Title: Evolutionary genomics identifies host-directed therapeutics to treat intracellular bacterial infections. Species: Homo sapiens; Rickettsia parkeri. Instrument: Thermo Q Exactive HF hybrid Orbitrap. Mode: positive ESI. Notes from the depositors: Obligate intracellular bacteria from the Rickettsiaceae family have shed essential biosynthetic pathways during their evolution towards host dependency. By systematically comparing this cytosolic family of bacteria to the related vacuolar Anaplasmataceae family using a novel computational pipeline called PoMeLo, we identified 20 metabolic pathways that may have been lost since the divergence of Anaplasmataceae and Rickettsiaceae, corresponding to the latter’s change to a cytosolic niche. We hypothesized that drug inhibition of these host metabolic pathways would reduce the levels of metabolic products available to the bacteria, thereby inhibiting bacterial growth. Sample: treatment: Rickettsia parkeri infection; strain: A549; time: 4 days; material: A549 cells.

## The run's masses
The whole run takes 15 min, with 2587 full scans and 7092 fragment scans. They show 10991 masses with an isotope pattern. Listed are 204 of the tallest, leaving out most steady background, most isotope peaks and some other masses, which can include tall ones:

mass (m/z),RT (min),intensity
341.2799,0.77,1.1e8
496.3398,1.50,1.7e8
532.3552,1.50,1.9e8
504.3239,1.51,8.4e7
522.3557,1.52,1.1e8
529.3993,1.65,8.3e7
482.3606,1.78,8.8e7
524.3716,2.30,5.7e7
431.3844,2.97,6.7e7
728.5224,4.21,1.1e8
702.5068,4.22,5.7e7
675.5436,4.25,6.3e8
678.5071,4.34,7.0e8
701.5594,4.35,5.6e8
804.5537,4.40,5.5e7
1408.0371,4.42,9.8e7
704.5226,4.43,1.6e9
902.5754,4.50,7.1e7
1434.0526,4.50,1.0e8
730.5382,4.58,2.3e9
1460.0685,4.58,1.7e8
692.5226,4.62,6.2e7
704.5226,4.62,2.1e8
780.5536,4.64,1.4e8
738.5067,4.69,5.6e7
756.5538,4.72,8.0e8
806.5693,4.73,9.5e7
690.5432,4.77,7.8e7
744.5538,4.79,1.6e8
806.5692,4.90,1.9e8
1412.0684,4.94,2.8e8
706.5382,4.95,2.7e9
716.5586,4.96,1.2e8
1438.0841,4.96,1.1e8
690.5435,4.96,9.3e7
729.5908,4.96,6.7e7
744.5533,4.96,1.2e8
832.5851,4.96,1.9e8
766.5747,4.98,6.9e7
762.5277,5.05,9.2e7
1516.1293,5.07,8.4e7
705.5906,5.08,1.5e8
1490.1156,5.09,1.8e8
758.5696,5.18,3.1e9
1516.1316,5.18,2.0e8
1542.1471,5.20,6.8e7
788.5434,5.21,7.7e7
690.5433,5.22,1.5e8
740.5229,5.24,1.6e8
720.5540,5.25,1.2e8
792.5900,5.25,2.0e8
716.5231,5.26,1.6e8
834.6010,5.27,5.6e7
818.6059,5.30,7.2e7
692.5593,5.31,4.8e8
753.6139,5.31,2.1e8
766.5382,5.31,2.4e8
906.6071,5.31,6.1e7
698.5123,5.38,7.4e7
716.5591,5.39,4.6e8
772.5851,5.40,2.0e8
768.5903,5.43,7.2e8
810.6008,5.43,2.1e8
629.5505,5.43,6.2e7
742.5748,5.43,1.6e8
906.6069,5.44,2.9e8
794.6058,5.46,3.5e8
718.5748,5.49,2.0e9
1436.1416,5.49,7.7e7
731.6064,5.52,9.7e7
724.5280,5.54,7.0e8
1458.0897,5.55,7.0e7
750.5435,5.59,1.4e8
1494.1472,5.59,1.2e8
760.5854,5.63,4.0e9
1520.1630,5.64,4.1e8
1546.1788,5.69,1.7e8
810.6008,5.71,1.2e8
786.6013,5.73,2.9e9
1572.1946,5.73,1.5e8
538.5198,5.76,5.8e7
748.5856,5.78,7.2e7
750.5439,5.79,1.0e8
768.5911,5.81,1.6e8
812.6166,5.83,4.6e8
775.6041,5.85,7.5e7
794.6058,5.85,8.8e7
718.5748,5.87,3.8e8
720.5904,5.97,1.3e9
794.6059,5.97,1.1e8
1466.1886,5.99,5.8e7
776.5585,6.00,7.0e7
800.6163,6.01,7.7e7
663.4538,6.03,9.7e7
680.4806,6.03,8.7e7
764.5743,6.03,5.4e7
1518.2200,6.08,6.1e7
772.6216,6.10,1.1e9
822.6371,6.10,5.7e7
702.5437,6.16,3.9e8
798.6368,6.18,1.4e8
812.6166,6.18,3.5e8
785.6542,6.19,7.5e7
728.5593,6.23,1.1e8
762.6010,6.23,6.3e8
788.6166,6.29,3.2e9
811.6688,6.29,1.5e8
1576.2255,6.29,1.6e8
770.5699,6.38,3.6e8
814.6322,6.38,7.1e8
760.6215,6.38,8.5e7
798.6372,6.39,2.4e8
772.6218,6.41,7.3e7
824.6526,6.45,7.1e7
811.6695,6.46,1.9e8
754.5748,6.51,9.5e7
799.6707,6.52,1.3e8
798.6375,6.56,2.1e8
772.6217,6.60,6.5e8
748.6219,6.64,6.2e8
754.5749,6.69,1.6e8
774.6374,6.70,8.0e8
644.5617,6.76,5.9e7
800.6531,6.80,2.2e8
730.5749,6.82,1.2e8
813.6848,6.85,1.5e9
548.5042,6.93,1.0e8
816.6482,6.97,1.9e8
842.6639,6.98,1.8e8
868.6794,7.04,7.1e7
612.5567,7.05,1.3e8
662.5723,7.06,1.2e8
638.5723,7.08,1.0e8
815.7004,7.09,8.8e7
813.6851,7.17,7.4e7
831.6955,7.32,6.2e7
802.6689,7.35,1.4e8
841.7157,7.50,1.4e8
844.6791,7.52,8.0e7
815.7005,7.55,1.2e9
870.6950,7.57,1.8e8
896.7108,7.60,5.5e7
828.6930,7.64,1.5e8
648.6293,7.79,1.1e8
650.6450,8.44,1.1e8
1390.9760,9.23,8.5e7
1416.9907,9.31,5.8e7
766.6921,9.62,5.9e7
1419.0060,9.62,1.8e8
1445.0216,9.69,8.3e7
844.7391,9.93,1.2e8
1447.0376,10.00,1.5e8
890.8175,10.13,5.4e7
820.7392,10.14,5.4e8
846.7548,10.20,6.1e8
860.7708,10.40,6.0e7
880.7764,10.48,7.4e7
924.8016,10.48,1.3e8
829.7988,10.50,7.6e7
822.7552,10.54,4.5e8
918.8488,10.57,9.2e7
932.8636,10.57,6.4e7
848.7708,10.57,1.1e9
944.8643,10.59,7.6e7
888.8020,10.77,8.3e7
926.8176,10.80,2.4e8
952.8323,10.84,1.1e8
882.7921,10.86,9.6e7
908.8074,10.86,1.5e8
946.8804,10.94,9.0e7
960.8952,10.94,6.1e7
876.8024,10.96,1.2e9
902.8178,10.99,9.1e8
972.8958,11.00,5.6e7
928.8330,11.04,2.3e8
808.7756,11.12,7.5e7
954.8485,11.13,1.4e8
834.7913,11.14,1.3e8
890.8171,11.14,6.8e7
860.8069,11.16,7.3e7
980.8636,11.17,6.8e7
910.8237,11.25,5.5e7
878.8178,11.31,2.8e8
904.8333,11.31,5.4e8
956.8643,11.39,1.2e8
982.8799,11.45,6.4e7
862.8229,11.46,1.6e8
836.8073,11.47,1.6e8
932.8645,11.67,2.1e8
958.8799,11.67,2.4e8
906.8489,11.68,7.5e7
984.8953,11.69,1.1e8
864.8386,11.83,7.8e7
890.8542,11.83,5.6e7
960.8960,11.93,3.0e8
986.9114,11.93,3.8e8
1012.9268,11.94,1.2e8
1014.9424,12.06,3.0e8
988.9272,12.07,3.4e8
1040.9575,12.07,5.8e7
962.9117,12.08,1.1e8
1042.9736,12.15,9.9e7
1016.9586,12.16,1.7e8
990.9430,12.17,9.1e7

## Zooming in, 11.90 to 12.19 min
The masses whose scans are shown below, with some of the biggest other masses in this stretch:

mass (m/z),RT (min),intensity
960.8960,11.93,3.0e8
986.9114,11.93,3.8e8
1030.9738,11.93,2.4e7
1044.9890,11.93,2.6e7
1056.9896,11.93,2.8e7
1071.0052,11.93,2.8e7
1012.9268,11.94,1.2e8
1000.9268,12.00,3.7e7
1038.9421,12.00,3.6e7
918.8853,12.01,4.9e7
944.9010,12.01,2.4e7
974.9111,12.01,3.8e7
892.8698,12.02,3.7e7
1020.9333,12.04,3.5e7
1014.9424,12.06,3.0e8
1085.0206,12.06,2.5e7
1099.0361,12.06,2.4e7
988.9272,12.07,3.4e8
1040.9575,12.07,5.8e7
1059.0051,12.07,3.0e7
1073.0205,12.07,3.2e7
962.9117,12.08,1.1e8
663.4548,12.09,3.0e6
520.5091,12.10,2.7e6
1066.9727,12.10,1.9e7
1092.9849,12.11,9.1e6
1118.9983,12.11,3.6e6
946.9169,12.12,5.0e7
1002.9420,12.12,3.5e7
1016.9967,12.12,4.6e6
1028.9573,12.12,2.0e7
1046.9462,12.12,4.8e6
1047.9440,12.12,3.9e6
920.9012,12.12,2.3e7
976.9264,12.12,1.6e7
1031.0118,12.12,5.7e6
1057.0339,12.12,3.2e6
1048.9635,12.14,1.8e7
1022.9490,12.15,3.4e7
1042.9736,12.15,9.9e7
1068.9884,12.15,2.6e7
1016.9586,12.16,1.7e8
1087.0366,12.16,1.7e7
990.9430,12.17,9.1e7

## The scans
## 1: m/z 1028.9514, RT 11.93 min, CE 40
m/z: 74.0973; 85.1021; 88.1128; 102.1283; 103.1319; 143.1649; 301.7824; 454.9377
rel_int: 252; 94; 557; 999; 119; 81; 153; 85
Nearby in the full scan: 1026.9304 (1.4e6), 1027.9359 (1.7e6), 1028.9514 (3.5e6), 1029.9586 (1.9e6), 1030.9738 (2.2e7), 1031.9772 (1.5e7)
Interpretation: Ion formula probably C66H124NO6+. The selected precursor is its M+2 isotope peak.

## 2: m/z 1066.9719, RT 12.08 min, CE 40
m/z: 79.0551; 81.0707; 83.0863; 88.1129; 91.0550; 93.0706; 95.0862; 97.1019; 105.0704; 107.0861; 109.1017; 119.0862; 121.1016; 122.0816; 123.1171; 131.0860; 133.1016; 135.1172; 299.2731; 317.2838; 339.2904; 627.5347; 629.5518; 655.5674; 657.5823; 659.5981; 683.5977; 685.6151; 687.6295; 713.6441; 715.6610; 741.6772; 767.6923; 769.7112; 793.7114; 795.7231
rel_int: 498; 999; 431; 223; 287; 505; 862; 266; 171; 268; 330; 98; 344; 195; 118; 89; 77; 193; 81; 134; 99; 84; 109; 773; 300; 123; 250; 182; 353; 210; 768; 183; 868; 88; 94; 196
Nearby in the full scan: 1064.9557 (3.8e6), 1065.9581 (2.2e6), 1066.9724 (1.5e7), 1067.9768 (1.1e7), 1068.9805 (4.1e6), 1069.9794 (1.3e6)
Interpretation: Ion formula probably C69H128NO6+. This scan alone may not settle the call.
Peak formulas, by exact mass:
- 793.7114 C53H93O4+
- 769.7112 C51H93O4+
- 685.6151 C45H81O4+
- 135.1172 C10H15+
- 133.1016 C10H13+
- 131.0860 C10H11+
- 123.1171 C9H15+
- 121.1016 C9H13+
- 119.0862 C9H11+
- 109.1017 C8H13+
- 107.0861 C8H11+
- 105.0704 C8H9+
- 97.1019 C7H13+
- 95.0862 C7H11+
- 93.0706 C7H9+
- 91.0550 C7H7+
- 83.0863 C6H11+
- 81.0707 C6H9+
- 79.0551 C6H7+

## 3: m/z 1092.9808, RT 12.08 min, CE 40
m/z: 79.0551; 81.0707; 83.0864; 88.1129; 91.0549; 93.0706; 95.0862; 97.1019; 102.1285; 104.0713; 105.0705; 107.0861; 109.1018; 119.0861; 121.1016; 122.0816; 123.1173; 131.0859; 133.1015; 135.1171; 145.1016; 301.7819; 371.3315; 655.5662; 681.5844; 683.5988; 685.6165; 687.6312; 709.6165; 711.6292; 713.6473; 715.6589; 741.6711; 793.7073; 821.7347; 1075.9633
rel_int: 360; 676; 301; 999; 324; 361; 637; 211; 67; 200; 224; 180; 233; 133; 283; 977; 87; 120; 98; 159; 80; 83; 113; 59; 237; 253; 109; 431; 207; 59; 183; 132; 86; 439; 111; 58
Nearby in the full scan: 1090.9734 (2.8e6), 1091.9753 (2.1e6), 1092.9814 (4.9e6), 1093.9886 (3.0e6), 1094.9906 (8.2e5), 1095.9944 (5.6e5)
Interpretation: Small ions: 145.1016 C11H13+, 133.1015 C10H13+, 131.0859 C10H11+, 123.1173 C9H15+, 122.0816 C4H12NO3+, 121.1016 C9H13+, 119.0861 C9H11+, 109.1018 C8H13+, 107.0861 C8H11+, 105.0705 C8H9+, 104.0713 C4H10NO2+, 102.1285 C6H16N+, 97.1019 C7H13+, 95.0862 C7H11+, 93.0706 C7H9+, 91.0549 C7H7+, 88.1129 C5H14N+, 83.0864 C6H11+, 81.0707 C6H9+, 79.0551 C6H7+. Often a marker: 91.0549 (benzyl or tropylium); isomers are possible.

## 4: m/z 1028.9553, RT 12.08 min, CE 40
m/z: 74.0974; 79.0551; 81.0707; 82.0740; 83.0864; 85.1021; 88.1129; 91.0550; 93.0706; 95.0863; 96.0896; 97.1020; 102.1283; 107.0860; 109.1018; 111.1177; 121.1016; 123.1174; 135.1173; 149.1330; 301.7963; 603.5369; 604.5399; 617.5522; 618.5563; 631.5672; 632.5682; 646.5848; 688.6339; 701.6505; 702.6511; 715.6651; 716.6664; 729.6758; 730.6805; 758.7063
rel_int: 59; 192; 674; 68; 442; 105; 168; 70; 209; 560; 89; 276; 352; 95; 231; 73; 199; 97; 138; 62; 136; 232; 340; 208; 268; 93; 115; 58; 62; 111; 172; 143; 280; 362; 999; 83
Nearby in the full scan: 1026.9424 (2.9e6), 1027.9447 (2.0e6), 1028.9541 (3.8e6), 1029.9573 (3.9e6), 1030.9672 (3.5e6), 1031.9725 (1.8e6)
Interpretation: Ion formula probably C66H126NO6+. This scan alone may not settle the call.
Peak formulas, by exact mass:
- 758.7063 C49H92NO4+
- 715.6651 C47H87O4+
- 701.6505 C46H85O4+
- 617.5522 C40H73O4+
- 603.5369 C39H71O4+
- 149.1330 C11H17+
- 135.1173 C10H15+
- 123.1174 C9H15+
- 121.1016 C9H13+
- 111.1177 C8H15+
- 109.1018 C8H13+
- 107.0860 C8H11+
- 97.1020 C7H13+
- 95.0863 C7H11+
- 93.0706 C7H9+
- 91.0550 C7H7+
- 85.1021 C6H13+
- 83.0864 C6H11+
- 81.0707 C6H9+
- 79.0551 C6H7+

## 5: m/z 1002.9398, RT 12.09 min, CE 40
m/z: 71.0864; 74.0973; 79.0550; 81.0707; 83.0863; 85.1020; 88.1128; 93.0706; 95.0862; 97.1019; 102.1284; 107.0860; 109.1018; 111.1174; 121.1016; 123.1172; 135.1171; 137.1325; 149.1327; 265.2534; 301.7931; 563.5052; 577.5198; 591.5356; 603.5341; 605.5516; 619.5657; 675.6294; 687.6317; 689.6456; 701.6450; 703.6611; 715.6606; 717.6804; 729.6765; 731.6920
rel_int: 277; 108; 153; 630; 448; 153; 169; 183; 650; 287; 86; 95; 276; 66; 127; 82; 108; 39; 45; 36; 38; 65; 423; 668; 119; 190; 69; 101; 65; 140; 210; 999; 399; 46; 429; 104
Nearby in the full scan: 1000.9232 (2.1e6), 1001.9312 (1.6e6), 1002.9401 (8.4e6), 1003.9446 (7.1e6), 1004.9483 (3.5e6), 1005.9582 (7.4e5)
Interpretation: Ion formula C64H124NO6+; adduct and structure open.

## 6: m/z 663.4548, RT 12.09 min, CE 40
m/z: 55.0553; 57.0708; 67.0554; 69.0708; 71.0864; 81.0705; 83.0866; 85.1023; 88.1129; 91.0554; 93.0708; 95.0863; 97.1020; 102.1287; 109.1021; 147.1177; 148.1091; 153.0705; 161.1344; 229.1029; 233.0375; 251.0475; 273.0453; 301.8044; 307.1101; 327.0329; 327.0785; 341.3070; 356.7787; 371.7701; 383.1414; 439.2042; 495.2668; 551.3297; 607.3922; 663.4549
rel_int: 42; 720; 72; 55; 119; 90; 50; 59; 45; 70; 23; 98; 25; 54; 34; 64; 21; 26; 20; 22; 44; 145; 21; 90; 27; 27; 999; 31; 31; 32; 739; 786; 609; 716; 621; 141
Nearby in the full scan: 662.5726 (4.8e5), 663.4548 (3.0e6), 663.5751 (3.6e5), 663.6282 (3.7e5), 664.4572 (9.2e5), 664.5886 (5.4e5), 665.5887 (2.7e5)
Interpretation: Small ions: 147.1177 C11H15+, 102.1287 C6H16N+, 95.0863 C7H11+, 91.0554 C7H7+, 85.1023 C6H13+, 83.0866 C6H11+, 81.0705 C6H9+, 71.0864 C5H11+, 69.0708 C5H9+, 57.0708 C4H9+.

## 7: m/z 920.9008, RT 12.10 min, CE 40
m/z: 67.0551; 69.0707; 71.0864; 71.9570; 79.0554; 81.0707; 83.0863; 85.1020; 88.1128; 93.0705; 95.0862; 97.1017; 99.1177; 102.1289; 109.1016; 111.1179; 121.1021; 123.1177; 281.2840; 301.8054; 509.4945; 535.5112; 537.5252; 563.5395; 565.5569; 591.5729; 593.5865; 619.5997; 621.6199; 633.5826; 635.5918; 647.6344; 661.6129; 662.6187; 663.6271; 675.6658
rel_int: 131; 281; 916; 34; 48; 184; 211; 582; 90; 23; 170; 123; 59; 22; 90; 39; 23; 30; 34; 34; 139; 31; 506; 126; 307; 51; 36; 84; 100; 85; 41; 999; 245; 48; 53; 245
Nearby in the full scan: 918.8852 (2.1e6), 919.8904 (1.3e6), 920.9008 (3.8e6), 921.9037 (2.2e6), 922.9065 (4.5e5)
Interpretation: Ion formula C59H118NO5+; adduct and structure open.
Peak formulas, by exact mass:
- 591.5729 C39H75O3+
- 509.4945 C33H65O3+
- 109.1016 C8H13+
- 99.1177 C7H15+
- 97.1017 C7H13+
- 95.0862 C7H11+
- 85.1020 C6H13+
- 83.0863 C6H11+
- 81.0707 C6H9+
- 79.0554 C6H7+
- 71.0864 C5H11+
- 69.0707 C5H9+
- 67.0551 C5H7+

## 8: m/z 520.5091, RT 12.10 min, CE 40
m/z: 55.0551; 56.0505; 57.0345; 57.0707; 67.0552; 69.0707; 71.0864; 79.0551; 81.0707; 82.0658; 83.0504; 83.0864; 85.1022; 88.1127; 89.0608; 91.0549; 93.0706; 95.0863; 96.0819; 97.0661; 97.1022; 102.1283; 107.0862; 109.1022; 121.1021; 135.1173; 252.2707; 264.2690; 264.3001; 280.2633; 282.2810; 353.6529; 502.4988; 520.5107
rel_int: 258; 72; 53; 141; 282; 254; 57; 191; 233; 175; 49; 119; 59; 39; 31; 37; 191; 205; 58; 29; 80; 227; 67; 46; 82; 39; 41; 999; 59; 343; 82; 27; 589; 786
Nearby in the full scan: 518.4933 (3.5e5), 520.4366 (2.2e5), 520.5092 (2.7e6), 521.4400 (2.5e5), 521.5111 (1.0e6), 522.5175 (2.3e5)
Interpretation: Ion formula C34H66NO2+; adduct and structure open.
Peak formulas, by exact mass:
- 520.5107 C34H66NO2+ (precursor)
- 282.2810 C18H36NO+
- 252.2707 C17H34N+
- 121.1021 C9H13+
- 109.1022 C8H13+
- 107.0862 C8H11+
- 102.1283 C6H16N+
- 97.1022 C7H13+
- 96.0819 C6H10N+
- 95.0863 C7H11+
- 93.0706 C7H9+
- 85.1022 C6H13+
- 83.0864 C6H11+
- 83.0504 C5H7O+
- 82.0658 C5H8N+
- 81.0707 C6H9+
- 79.0551 C6H7+
- 71.0864 C5H11+
- 69.0707 C5H9+
- 67.0552 C5H7+
- 57.0707 C4H9+
- 57.0345 C3H5O+
- 56.0505 C3H6N+
- 55.0551 C4H7+

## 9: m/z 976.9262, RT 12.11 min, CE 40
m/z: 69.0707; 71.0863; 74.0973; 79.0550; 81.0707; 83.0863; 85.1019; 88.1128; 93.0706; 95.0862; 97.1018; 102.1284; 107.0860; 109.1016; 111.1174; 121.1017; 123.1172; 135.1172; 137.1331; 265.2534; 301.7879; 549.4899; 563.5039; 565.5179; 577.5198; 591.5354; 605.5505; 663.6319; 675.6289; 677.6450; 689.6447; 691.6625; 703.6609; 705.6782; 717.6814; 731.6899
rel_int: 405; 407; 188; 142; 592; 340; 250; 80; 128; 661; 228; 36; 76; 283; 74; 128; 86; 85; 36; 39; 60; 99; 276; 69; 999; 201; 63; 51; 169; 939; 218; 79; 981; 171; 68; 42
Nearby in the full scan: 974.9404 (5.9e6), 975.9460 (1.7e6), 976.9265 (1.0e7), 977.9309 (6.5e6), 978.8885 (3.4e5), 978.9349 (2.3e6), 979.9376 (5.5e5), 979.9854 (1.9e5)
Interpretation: Ion formula C62H122NO6+; adduct and structure open.
Peak formulas, by exact mass:
- 717.6814 C47H89O4+
- 705.6782 C46H89O4+
- 691.6625 C45H87O4+
- 663.6319 C43H83O4+
- 549.4899 C35H65O4+
- 135.1172 C10H15+
- 123.1172 C9H15+
- 121.1017 C9H13+
- 111.1174 C8H15+
- 109.1016 C8H13+
- 107.0860 C8H11+
- 97.1018 C7H13+
- 95.0862 C7H11+
- 93.0706 C7H9+
- 85.1019 C6H13+
- 83.0863 C6H11+
- 81.0707 C6H9+
- 79.0550 C6H7+
- 71.0863 C5H11+
- 69.0707 C5H9+

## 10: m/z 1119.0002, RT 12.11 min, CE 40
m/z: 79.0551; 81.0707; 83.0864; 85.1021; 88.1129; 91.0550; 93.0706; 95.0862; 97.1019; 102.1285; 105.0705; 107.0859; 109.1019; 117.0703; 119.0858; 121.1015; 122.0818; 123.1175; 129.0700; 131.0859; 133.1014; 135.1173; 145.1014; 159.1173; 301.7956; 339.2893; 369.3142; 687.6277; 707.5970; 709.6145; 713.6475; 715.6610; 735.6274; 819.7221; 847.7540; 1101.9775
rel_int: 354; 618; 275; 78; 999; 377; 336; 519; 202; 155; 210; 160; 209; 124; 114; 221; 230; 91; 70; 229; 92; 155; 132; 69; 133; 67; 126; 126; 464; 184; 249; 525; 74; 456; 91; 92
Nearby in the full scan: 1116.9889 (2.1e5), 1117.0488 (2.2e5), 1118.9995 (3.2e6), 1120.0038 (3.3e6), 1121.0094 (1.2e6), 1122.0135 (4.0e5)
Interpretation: Small ions: 159.1173 C12H15+, 135.1173 C10H15+, 131.0859 C10H11+, 123.1175 C9H15+, 122.0818 C4H12NO3+, 121.1015 C9H13+, 119.0858 C9H11+, 117.0703 C9H9+, 109.1019 C8H13+, 107.0859 C8H11+, 105.0705 C8H9+, 102.1285 C6H16N+, 97.1019 C7H13+, 95.0862 C7H11+, 93.0706 C7H9+, 91.0550 C7H7+, 88.1129 C5H14N+, 85.1021 C6H13+, 83.0864 C6H11+, 81.0707 C6H9+, 79.0551 C6H7+. Often a marker: 91.0550 (benzyl or tropylium); isomers are possible.

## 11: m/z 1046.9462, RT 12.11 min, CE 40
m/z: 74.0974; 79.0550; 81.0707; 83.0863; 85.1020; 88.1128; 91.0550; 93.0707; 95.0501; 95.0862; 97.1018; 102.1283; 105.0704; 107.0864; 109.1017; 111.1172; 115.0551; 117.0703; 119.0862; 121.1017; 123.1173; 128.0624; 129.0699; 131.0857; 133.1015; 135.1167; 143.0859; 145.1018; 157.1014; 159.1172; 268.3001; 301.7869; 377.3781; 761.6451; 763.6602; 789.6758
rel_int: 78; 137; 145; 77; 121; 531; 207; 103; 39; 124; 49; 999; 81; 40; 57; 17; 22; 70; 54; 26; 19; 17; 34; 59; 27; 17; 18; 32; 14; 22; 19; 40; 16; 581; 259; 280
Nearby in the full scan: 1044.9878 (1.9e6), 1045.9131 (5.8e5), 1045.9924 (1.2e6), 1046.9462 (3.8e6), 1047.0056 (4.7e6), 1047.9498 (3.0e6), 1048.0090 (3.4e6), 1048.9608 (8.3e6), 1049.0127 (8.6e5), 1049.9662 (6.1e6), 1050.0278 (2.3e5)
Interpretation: Ion formula probably C67H125NNaO5+. Another ion of the same compound would help confirm this. The spectrum may be mixed.
Peak formulas, by exact mass:
- 789.6758 C51H90NaO4+
- 763.6602 C49H88NaO4+
- 761.6451 C49H86NaO4+
- 131.0857 C10H11+
- 119.0862 C9H11+
- 117.0703 C9H9+
- 109.1017 C8H13+
- 107.0864 C8H11+
- 105.0704 C8H9+
- 102.1283 C6H16N+
- 97.1018 C7H13+
- 95.0862 C7H11+
- 93.0707 C7H9+
- 91.0550 C7H7+
- 88.1128 C5H14N+
- 85.1020 C6H13+
- 83.0863 C6H11+
- 81.0707 C6H9+
- 79.0550 C6H7+
- 74.0974 C4H12N+

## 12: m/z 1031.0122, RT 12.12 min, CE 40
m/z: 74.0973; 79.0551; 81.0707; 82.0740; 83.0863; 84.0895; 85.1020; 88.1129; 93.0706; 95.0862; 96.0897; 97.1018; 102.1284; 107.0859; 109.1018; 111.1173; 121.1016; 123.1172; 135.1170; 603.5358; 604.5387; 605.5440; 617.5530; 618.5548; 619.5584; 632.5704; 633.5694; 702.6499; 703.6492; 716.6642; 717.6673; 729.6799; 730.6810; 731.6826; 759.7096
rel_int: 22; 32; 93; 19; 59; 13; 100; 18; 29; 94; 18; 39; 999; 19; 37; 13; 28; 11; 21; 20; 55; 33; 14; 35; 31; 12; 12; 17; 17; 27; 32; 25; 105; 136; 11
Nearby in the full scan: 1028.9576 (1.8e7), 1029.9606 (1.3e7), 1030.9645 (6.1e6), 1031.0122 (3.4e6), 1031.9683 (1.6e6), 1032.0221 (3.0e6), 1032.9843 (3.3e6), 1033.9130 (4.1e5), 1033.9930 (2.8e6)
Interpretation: Small ions: 102.1284 C6H16N+, 95.0862 C7H11+, 85.1020 C6H13+, 83.0863 C6H11+, 81.0707 C6H9+. The spectrum may be mixed.

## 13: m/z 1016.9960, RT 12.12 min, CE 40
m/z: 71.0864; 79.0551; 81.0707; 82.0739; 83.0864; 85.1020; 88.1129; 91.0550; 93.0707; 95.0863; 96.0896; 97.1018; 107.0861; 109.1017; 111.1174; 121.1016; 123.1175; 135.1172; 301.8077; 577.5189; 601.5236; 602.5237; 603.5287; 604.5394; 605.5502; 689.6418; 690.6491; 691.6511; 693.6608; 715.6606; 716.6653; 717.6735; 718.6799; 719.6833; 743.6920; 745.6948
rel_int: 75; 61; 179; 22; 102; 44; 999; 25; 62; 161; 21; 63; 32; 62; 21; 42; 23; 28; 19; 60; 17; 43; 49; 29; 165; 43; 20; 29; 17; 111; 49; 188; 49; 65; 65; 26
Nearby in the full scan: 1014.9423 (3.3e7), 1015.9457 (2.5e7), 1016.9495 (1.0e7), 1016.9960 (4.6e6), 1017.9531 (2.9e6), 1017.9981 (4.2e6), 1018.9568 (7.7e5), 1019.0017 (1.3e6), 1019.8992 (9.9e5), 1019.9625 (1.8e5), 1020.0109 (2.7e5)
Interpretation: Small ions: 109.1017 C8H13+, 97.1018 C7H13+, 95.0863 C7H11+, 93.0707 C7H9+, 88.1129 C5H14N+, 83.0864 C6H11+, 81.0707 C6H9+, 79.0551 C6H7+, 71.0864 C5H11+. The spectrum may be mixed.

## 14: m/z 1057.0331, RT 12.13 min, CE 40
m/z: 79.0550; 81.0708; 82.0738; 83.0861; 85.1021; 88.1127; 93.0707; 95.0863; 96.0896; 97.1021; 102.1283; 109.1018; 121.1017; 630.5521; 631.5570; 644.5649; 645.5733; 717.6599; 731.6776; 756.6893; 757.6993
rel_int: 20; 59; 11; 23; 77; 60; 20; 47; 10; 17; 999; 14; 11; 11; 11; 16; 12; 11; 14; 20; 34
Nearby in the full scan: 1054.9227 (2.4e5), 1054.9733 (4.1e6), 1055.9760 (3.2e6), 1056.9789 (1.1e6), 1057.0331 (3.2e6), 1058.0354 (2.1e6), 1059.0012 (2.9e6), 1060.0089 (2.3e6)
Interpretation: Small ions: 102.1283 C6H16N+, 88.1127 C5H14N+, 85.1021 C6H13+, 81.0708 C6H9+.

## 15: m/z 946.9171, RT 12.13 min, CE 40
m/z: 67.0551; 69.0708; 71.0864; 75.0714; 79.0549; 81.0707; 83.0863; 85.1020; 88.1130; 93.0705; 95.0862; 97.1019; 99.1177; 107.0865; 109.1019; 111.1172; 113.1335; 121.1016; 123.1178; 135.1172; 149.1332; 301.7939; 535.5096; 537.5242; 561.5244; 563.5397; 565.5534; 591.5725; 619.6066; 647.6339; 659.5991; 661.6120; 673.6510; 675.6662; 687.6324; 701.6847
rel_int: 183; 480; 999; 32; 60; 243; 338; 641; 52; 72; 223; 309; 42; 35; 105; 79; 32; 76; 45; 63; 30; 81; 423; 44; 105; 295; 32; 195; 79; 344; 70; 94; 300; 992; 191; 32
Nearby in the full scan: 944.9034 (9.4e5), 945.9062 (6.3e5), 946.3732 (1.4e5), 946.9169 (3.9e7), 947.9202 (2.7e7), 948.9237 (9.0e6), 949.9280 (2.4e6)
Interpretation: Ion formula probably C61H120NO5+.
Peak formulas, by exact mass:
- 619.6066 C41H79O3+
- 135.1172 C10H15+
- 123.1178 C9H15+
- 121.1016 C9H13+
- 111.1172 C8H15+
- 109.1019 C8H13+
- 99.1177 C7H15+
- 97.1019 C7H13+
- 95.0862 C7H11+
- 93.0705 C7H9+
- 85.1020 C6H13+
- 83.0863 C6H11+
- 81.0707 C6H9+
- 79.0549 C6H7+
- 71.0864 C5H11+
- 69.0708 C5H9+
- 67.0551 C5H7+

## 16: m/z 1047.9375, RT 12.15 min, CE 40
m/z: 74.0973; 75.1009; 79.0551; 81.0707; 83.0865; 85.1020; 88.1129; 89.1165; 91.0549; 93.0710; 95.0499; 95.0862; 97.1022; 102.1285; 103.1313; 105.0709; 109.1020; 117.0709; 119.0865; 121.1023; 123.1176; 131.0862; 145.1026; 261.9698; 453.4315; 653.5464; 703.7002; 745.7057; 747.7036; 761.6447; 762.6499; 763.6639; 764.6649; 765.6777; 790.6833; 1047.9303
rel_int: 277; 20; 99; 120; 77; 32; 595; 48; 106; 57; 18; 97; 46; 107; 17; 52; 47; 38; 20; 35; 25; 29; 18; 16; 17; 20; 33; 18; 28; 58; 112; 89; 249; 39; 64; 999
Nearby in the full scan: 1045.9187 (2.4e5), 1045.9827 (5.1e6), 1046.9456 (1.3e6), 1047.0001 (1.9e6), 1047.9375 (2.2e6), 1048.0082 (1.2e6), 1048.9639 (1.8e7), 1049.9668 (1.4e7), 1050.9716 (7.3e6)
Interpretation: Small ions: 121.1023 C9H13+, 117.0709 C9H9+, 109.1020 C8H13+, 105.0709 C8H9+, 102.1285 C6H16N+, 97.1022 C7H13+, 95.0862 C7H11+, 93.0710 C7H9+, 91.0549 C7H7+, 88.1129 C5H14N+, 85.1020 C6H13+, 83.0865 C6H11+, 81.0707 C6H9+, 79.0551 C6H7+, 74.0973 C4H12N+. Often a marker: 91.0549 (benzyl or tropylium); isomers are possible.

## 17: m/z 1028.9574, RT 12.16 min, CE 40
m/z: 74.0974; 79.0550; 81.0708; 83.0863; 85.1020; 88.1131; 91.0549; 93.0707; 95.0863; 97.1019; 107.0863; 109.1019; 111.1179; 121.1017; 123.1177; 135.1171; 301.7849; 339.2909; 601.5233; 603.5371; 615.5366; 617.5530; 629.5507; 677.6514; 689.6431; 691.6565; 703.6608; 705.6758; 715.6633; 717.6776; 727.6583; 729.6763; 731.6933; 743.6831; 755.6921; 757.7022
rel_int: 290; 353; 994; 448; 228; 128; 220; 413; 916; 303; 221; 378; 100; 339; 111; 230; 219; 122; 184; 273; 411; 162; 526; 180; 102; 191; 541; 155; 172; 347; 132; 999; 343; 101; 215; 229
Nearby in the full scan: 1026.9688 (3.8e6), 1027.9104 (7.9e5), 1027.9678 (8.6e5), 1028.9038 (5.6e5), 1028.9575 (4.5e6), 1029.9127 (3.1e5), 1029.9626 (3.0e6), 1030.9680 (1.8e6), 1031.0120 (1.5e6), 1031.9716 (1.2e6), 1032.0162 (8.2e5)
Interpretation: Ion formula probably C66H126NO6+.
Peak formulas, by exact mass:
- 743.6831 C48H89NO4+•
- 715.6633 C47H87O4+
- 617.5530 C40H73O4+
- 615.5366 C40H71O4+
- 603.5371 C39H71O4+
- 601.5233 C39H69O4+
- 339.2909 C21H39O3+
- 135.1171 C10H15+
- 123.1177 C9H15+
- 121.1017 C9H13+
- 111.1179 C8H15+
- 109.1019 C8H13+
- 107.0863 C8H11+
- 97.1019 C7H13+
- 95.0863 C7H11+
- 93.0707 C7H9+
- 91.0549 C7H7+
- 85.1020 C6H13+
- 83.0863 C6H11+
- 81.0708 C6H9+
- 79.0550 C6H7+

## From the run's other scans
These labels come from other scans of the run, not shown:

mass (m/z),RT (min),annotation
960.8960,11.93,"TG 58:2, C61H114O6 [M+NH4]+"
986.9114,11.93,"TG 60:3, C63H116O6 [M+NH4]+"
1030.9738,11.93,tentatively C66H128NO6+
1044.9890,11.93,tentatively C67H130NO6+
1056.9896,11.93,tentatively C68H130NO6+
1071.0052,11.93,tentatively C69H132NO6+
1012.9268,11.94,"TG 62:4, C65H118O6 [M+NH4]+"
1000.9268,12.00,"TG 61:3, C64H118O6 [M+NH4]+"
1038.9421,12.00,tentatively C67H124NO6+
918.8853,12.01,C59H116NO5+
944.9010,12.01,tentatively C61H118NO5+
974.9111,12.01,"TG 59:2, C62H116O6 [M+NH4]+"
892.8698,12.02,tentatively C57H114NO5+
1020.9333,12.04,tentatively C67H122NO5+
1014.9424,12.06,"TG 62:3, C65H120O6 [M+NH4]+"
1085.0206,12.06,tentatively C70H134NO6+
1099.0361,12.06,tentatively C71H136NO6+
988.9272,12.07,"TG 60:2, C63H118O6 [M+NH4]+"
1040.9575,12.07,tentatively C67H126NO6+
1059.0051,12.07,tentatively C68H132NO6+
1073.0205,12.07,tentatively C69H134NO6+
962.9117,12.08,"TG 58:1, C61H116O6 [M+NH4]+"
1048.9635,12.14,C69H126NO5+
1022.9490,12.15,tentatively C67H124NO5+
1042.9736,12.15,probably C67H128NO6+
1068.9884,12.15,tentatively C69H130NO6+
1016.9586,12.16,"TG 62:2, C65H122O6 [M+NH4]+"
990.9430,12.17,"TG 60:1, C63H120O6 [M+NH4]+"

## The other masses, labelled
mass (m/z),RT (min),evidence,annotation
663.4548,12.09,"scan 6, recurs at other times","not assigned (perhaps background, or a peak's tail)"
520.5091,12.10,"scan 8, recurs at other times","C34H66NO2+ (perhaps background, or a peak's tail)"
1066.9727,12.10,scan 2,tentatively C69H128NO6+
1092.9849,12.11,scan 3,not assigned
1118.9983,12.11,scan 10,not assigned
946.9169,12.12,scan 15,tentatively C61H120NO5+
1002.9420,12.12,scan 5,probably C64H124NO6+
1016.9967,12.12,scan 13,not assigned
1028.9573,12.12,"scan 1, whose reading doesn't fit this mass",not assigned
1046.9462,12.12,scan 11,tentatively C67H125NNaO5+ (the spectrum may be mixed)
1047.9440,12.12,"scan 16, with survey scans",probably an isotope peak of 1046.9462
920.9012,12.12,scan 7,C59H118NO5+
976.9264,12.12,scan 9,C62H122NO6+
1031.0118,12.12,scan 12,not assigned
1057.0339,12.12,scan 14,not assigned
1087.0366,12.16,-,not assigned